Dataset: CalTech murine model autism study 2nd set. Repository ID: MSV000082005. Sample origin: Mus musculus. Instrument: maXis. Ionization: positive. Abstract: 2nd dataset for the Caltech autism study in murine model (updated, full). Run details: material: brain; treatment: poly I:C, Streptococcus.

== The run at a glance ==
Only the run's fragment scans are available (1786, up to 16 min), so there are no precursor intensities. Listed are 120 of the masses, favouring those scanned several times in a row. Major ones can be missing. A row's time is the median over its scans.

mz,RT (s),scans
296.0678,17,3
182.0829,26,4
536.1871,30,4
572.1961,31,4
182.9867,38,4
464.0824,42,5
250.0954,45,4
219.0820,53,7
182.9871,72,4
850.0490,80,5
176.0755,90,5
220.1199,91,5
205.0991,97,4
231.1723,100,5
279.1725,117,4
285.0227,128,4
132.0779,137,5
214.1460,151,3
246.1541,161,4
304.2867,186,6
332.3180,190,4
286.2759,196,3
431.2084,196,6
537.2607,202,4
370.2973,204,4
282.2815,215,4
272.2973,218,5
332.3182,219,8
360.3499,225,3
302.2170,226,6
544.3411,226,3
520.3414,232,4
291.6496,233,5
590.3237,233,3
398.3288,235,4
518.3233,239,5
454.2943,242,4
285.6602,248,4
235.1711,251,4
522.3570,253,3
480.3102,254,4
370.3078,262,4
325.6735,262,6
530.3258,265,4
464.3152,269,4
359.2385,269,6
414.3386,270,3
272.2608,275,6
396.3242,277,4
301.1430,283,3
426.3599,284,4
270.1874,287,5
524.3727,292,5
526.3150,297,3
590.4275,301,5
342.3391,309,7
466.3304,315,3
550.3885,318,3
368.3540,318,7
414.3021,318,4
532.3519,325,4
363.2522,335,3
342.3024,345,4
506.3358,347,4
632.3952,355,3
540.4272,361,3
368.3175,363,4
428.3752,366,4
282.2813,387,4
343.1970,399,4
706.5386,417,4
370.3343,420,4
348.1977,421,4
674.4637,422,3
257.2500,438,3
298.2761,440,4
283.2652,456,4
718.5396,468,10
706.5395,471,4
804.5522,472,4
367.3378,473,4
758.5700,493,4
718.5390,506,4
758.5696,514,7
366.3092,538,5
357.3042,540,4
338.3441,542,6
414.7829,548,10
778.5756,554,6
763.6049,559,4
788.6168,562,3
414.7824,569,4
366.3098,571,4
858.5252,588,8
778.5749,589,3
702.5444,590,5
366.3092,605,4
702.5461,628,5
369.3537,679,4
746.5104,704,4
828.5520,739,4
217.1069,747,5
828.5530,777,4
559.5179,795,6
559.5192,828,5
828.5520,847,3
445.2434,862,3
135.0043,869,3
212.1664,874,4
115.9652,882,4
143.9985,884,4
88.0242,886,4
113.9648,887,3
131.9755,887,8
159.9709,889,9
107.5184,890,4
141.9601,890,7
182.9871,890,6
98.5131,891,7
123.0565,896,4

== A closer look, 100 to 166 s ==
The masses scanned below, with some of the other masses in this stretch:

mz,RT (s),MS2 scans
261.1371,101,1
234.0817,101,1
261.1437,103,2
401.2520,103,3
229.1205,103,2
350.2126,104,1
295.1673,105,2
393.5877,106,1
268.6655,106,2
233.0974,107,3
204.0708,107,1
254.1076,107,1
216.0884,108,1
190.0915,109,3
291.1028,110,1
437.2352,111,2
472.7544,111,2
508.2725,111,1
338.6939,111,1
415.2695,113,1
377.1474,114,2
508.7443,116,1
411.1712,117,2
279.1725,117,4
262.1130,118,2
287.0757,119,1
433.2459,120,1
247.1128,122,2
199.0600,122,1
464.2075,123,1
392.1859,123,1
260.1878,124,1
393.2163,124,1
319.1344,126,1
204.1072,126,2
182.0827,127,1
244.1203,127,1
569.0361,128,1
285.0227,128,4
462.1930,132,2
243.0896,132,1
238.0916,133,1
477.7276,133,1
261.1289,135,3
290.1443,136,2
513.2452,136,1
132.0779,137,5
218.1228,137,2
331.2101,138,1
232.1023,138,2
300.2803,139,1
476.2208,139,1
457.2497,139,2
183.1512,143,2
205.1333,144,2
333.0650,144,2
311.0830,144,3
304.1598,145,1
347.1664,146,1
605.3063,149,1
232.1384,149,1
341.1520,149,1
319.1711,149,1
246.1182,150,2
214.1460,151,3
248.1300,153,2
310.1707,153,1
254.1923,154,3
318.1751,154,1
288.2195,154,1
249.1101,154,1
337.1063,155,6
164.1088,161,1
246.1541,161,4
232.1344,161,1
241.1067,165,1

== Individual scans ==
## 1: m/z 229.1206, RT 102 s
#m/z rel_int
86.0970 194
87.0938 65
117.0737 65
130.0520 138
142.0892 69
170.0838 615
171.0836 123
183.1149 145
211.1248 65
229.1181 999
Best ion formula, uncertain: C10H17N2O4+. A better scan would help confirm this.

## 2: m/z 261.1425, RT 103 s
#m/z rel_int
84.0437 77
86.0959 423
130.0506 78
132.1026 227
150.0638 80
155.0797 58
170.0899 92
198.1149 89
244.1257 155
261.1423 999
Fragments with one fitting formula: 86.0959 C5H12N+.

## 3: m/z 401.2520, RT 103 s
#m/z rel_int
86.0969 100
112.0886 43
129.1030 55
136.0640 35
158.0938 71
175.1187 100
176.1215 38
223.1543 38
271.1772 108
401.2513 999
Fragments with one fitting formula: 86.0969 C5H12N+.

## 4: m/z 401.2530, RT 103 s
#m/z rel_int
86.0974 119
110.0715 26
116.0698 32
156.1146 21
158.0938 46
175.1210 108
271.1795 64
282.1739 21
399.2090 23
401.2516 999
Fragments with one fitting formula: 116.0698 C5H10NO2+, 86.0974 C5H12N+.

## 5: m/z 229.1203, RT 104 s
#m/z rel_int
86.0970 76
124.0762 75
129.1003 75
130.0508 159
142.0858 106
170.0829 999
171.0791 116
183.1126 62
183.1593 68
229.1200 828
Best ion formula, uncertain: C10H17N2O4+.

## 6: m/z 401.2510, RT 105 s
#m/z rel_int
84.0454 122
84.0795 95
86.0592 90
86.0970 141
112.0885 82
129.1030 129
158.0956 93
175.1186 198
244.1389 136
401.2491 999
Fragments with one fitting formula: 86.0970 C5H12N+, 86.0592 C4H8NO+, 84.0795 C5H10N+, 84.0454 C4H6NO+.

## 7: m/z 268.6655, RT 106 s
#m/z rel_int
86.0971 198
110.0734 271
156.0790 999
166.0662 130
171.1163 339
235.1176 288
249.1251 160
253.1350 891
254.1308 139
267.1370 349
No annotation.

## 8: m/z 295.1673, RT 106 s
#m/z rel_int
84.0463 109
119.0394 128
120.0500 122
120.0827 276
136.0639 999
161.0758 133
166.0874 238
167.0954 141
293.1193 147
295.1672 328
Ion C15H23N2O4+, likely [M+H]+ of C15H22N2O4; structure open. A better scan would help confirm this.

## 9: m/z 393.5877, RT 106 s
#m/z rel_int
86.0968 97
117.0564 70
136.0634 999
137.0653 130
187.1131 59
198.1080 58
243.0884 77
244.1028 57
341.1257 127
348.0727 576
Fragments with one fitting formula: 86.0968 C5H12N+.

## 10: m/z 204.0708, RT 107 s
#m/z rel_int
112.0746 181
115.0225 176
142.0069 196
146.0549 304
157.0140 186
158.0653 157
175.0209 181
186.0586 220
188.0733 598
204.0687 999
Mass differences fit CH2O2 to 158.0653.

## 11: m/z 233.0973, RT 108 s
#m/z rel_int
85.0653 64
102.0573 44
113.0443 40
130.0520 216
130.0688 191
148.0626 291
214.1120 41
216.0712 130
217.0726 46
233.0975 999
Ion C9H17N2O3S+, likely [M+H]+ of C9H16N2O3S; structure open.
Candidates for C9H16N2O3S [M+H]+, with the chance of each:
- C=CCCSCC(N)C(=O)NCC(=O)O (in silico) 0.06
- CC1(C)CSCC(C(=O)NCC(=O)O)N1 (in silico) 0.04
- other 0.90

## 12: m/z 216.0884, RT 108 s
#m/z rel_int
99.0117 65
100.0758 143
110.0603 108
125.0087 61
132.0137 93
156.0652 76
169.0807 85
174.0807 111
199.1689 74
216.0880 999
Best ion formula, uncertain: C9H14NO5+.

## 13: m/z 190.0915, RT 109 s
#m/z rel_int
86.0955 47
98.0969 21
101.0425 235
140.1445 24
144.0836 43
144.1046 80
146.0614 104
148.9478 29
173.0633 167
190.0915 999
Ion C8H16NO2S+, likely [M+H]+ of C8H15NO2S; structure open. A better scan would help confirm this.

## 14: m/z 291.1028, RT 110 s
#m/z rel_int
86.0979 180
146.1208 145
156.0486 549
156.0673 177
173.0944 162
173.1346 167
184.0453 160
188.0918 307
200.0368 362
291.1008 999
Tentative formulas, best first: C11H19N2O5S+, score 0.25. Fragments with one fitting formula: 86.0979 C5H12N+.

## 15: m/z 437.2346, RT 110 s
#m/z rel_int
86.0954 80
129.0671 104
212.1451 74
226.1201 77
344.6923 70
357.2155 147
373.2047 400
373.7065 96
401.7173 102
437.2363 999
Fragments with one fitting formula: 86.0954 C5H12N+.

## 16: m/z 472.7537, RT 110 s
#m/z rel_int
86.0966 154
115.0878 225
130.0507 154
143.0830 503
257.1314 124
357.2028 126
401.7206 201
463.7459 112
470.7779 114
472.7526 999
Fragments with one fitting formula: 115.0878 C5H11N2O+, 86.0966 C5H12N+.

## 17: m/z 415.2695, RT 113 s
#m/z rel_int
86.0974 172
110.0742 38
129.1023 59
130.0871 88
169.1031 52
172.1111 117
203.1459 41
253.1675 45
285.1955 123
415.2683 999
Fragments with one fitting formula: 86.0974 C5H12N+.

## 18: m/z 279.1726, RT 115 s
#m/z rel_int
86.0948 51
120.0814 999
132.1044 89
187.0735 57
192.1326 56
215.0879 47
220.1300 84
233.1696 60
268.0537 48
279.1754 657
Ion C15H23N2O3+, likely [M+H]+ of C15H22N2O3; structure open.
Candidates for C15H22N2O3 [M+H]+, with the chance of each:
- H-Phe-Leu-OH, CC(C)CC(NC(=O)C(N)Cc1ccccc1)C(=O)O 0.14
- Phenylalanylisoleucine, CCC(C)C(NC(=O)C(N)Cc1ccccc1)C(=O)O 0.05
- other 0.81

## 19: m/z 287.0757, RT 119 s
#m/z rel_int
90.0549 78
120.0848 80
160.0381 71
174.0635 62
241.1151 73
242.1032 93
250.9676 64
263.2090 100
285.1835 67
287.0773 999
Best ion formula, uncertain: C11H12N4NaO4+. Another ion of the same compound would help confirm this.

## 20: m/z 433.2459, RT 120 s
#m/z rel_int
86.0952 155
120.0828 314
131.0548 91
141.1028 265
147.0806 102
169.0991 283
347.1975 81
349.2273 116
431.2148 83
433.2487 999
Fragments with one fitting formula: 86.0952 C5H12N+.

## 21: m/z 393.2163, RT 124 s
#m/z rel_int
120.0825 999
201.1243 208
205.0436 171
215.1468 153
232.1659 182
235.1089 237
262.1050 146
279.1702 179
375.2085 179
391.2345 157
Best ion formula, uncertain: C19H29N4O5+. A better scan would help confirm this.
Candidates for C19H28N4O5 [M+H]+, with the chance of each:
- CC(C)CC(NC(=O)C(Cc1ccccc1)NC(=O)CNC(=O)CN)C(=O)O 0.06
- Phe-Asn-Ile, CCC(C)C(NC(=O)C(CC(N)=O)NC(=O)C(N)Cc1ccccc1)C(=O)O 0.04
- Asn-Phe-Leu, CC(C)CC(NC(=O)C(Cc1ccccc1)NC(=O)C(N)CC(N)=O)C(=O)O 0.03
- other 0.87

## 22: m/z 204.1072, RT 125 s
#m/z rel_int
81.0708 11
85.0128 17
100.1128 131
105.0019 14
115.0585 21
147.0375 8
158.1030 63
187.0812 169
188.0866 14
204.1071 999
Ion C9H18NO2S+, likely [M+H]+ of C9H17NO2S; structure open. Likely class: Carboxylic acids and derivatives.
Candidates for C9H17NO2S [M+H]+, with the chance of each:
- 2-pentyl-1,3-thiazolidine-4-carboxylic acid, CCCCCC1NC(C(=O)O)CS1 0.25
- 2-pentan-2-yl-1,3-thiazolidine-4-carboxylic acid, CCCC(C)C1NC(C(=O)O)CS1 0.10
- CC(C)CCC1NC(C(=O)O)CS1 (in silico) 0.06
- other 0.59

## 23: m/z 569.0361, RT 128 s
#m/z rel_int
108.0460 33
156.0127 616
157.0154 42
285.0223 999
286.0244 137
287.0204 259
Composition C20H19Cl2N8O4S2+; not identified further.

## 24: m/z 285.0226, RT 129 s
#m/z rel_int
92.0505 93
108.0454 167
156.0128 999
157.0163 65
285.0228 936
[M+H]+, C10H9ClN4O2S, Nc1ccc(S(=O)(=O)Nc2ccc(Cl)nn2)cc1, Sulfachloropyridazine [level 2] The spectrum does not separate it from Sulfaclozine (Nc1ccc(S(=O)(=O)Nc2cncc(Cl)n2)cc1).

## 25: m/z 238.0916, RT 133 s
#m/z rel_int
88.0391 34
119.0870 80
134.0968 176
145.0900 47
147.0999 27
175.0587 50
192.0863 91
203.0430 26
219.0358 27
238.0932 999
Tentative formulas, best first: C12H16NO2S+, score 0.62. If right, neutral C12H15NO2S, [M+H]+. Mass differences fit CH2O2 to 192.0863. Fragments with one fitting formula: 88.0391 C3H6NO2+.

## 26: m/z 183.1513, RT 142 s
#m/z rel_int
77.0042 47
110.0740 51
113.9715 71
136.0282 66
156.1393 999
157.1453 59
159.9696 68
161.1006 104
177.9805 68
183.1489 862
Ion C10H19N2O+, likely [M+H]+ of C10H18N2O; structure open.

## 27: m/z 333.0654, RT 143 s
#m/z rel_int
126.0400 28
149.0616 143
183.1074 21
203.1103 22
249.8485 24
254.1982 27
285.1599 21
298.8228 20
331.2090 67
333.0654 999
Composition C12H14N4NaO4S+; not identified further. Another ion of the same compound would help confirm this.

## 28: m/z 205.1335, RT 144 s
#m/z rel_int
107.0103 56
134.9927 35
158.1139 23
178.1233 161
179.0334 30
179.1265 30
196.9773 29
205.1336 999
Appears at about the same time as scan 26, and the two masses fit one molecule, C10H18N2O, as [M+H]+ there and [M+Na]+ here. The ion is then C10H18N2NaO+.

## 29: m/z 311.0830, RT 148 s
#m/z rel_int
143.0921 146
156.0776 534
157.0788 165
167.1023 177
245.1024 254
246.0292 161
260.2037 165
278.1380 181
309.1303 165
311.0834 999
Tentatively Sulfadimethoxine, COc1cc(NS(=O)(=O)c2ccc(N)cc2)nc(OC)n1 (C12H14N4O4S, [M+H]+).

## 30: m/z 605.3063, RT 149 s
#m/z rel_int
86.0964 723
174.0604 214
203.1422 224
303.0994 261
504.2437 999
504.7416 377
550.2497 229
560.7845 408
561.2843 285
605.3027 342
Fragments with one fitting formula: 86.0964 C5H12N+.

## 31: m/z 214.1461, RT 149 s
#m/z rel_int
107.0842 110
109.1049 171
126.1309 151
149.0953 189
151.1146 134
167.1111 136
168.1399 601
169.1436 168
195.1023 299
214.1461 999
Best ion formula, uncertain: C11H20NO3+.

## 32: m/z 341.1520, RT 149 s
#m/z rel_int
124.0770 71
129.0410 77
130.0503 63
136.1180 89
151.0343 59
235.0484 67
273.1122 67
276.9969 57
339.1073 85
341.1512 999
Best ion formula, uncertain: C17H22N2NaO4+. Another ion of the same compound would help confirm this.

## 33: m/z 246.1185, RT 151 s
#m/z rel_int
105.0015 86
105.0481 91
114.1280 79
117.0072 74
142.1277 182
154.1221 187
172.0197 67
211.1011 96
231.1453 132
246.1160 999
Best ion formula, uncertain: C11H20NO3S+. A better scan would help confirm this.

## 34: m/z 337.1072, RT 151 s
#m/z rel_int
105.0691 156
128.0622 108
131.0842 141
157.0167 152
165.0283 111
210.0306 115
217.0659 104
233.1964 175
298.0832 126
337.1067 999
Best ion formula, uncertain: C18H18NaO5+. Another ion of the same compound would help confirm this.

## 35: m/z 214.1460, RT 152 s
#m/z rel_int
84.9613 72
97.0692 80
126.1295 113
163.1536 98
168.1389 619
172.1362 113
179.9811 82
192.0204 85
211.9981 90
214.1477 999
Tentative formulas, best first: C11H20NO3+, score 0.53. If right, neutral C11H19NO3, [M+H]+. Mass differences fit C2H2O to 172.1362. Fragments with one fitting formula: 126.1295 C8H16N+.

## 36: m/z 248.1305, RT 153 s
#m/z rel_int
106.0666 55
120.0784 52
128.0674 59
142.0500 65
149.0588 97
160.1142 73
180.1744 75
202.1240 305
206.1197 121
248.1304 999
Ion C14H18NO3+, likely [M+H]+ of C14H17NO3; structure open. A better scan would help confirm this.
Candidates for C14H17NO3 [M+H]+, with the chance of each:
- 2-(4-oxopent-2-en-2-ylamino)-3-phenylpropanoic acid, CC(=O)C=C(C)NC(Cc1ccccc1)C(=O)O 0.11
- other 0.89

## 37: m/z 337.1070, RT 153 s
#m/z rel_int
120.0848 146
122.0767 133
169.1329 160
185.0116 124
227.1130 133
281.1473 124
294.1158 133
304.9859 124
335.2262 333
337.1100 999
Best ion formula, uncertain: C18H18NaO5+. Another ion of the same compound would help confirm this. Much of the strong signal is not assigned to this ion.

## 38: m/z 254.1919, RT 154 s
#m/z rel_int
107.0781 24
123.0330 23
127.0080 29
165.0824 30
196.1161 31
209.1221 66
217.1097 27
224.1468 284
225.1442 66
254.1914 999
Best ion formula, uncertain: C18H24N+.

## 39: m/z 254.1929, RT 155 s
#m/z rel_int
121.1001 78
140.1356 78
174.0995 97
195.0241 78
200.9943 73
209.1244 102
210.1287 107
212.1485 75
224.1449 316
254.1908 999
Best ion formula, uncertain: C18H24N+. A better scan would help confirm this.

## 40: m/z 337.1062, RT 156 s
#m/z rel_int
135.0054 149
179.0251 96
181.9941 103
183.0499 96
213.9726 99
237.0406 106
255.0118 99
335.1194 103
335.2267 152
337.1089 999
Composition C18H18NaO5+; not identified further. Another ion of the same compound would help confirm this.

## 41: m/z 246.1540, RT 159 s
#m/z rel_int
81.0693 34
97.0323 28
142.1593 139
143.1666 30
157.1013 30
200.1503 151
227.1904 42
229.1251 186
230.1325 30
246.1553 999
Best ion formula, uncertain: C12H24NO2S+. A better scan would help confirm this.

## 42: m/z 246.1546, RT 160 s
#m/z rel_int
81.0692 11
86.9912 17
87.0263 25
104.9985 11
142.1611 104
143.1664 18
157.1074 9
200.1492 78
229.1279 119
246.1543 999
Tentatively 2-octyl-1,3-thiazolidine-4-carboxylic acid, CCCCCCCCC1NC(C(=O)O)CS1 (C12H23NO2S, [M+H]+). Likely class: Carboxylic acids and derivatives.
Candidates for C12H23NO2S [M+H]+, with the chance of each:
- 2-octyl-1,3-thiazolidine-4-carboxylic acid, CCCCCCCCC1NC(C(=O)O)CS1 0.55
- other 0.45

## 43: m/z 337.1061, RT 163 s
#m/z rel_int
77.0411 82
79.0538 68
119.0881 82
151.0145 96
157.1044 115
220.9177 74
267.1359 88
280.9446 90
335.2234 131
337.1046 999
Best ion formula, uncertain: C18H18NaO5+. Another ion of the same compound would help confirm this.

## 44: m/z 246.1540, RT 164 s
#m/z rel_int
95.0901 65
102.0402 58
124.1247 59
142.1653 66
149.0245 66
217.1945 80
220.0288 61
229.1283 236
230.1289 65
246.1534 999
Best ion formula, uncertain: C12H24NO2S+. A better scan would help confirm this.

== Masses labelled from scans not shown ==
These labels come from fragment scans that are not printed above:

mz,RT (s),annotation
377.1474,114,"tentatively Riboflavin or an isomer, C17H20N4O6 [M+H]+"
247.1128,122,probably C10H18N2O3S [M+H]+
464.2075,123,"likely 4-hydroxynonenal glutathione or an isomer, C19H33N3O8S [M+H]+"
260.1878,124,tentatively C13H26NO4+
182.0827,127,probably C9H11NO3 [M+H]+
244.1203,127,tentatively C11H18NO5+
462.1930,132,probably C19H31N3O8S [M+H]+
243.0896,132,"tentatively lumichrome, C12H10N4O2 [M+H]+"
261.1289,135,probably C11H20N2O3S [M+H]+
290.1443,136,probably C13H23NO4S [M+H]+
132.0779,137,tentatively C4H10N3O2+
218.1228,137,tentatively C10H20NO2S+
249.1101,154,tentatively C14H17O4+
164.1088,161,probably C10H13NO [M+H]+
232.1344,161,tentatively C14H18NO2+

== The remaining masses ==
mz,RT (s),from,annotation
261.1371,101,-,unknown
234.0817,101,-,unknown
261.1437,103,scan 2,unknown
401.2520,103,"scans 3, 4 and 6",unknown
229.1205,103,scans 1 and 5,tentatively C10H17N2O4+
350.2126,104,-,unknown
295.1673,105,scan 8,probably C15H22N2O4 [M+H]+
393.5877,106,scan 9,unknown
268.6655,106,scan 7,unknown
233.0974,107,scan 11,probably C9H16N2O3S [M+H]+
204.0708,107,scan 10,unknown
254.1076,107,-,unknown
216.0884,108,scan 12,tentatively C9H14NO5+
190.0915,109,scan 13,probably C8H15NO2S [M+H]+
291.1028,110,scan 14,unknown
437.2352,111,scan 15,unknown
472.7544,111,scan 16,unknown
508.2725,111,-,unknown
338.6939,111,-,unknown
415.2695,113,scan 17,unknown
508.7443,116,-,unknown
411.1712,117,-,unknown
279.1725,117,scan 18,probably C15H22N2O3 [M+H]+
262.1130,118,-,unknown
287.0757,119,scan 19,tentatively C11H12N4NaO4+
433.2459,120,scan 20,unknown
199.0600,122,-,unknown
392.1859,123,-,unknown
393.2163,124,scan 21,tentatively C19H29N4O5+
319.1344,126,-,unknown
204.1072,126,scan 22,probably C9H17NO2S [M+H]+
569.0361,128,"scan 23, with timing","probably [2M+H]+ of the molecule that gives 285.0227 (putatively Sulfachloropyridazine or an isomer), often an added standard"
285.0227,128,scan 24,"putatively Sulfachloropyridazine or an isomer, C10H9ClN4O2S [M+H]+, often an added standard"
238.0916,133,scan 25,unknown
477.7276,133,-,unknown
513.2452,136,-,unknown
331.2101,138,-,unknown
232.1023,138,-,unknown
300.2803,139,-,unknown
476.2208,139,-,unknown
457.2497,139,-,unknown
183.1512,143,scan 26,probably C10H18N2O [M+H]+
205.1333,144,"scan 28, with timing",probably [M+Na]+ of the molecule that gives 183.1512 (C10H18N2O)
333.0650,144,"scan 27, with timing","probably [M+Na]+ of the molecule that gives 311.0830 (tentatively Sulfadimethoxine), often an added standard"
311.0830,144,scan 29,"tentatively Sulfadimethoxine, C12H14N4O4S [M+H]+, often an added standard"
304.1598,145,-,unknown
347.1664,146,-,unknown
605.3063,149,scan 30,unknown
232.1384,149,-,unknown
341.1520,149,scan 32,tentatively C17H22N2NaO4+
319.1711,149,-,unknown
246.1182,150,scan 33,tentatively C11H20NO3S+
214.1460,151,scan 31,tentatively C11H20NO3+
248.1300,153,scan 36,probably C14H17NO3 [M+H]+
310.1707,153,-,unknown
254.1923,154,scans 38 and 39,tentatively C18H24N+
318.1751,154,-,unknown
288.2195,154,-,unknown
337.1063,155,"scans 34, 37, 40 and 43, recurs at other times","tentatively C18H18NaO5+ (perhaps background, or a peak's tail)"
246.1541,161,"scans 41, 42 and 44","tentatively 2-octyl-1,3-thiazolidine-4-carboxylic acid, C12H23NO2S [M+H]+"
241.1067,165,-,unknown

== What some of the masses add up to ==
- At 128 s, 2 masses probably come from one molecule, putatively Sulfachloropyridazine or an isomer (C10H9ClN4O2S), often an added standard: 285.0227 [M+H]+ and 569.0361 [2M+H]+.
- At 143 s, 2 masses probably come from one molecule, C10H18N2O: 183.1512 [M+H]+ and 205.1333 [M+Na]+.
- At 144 s, 2 masses probably come from one molecule, tentatively Sulfadimethoxine (C12H14N4O4S), often an added standard: 311.0830 [M+H]+ and 333.0650 [M+Na]+.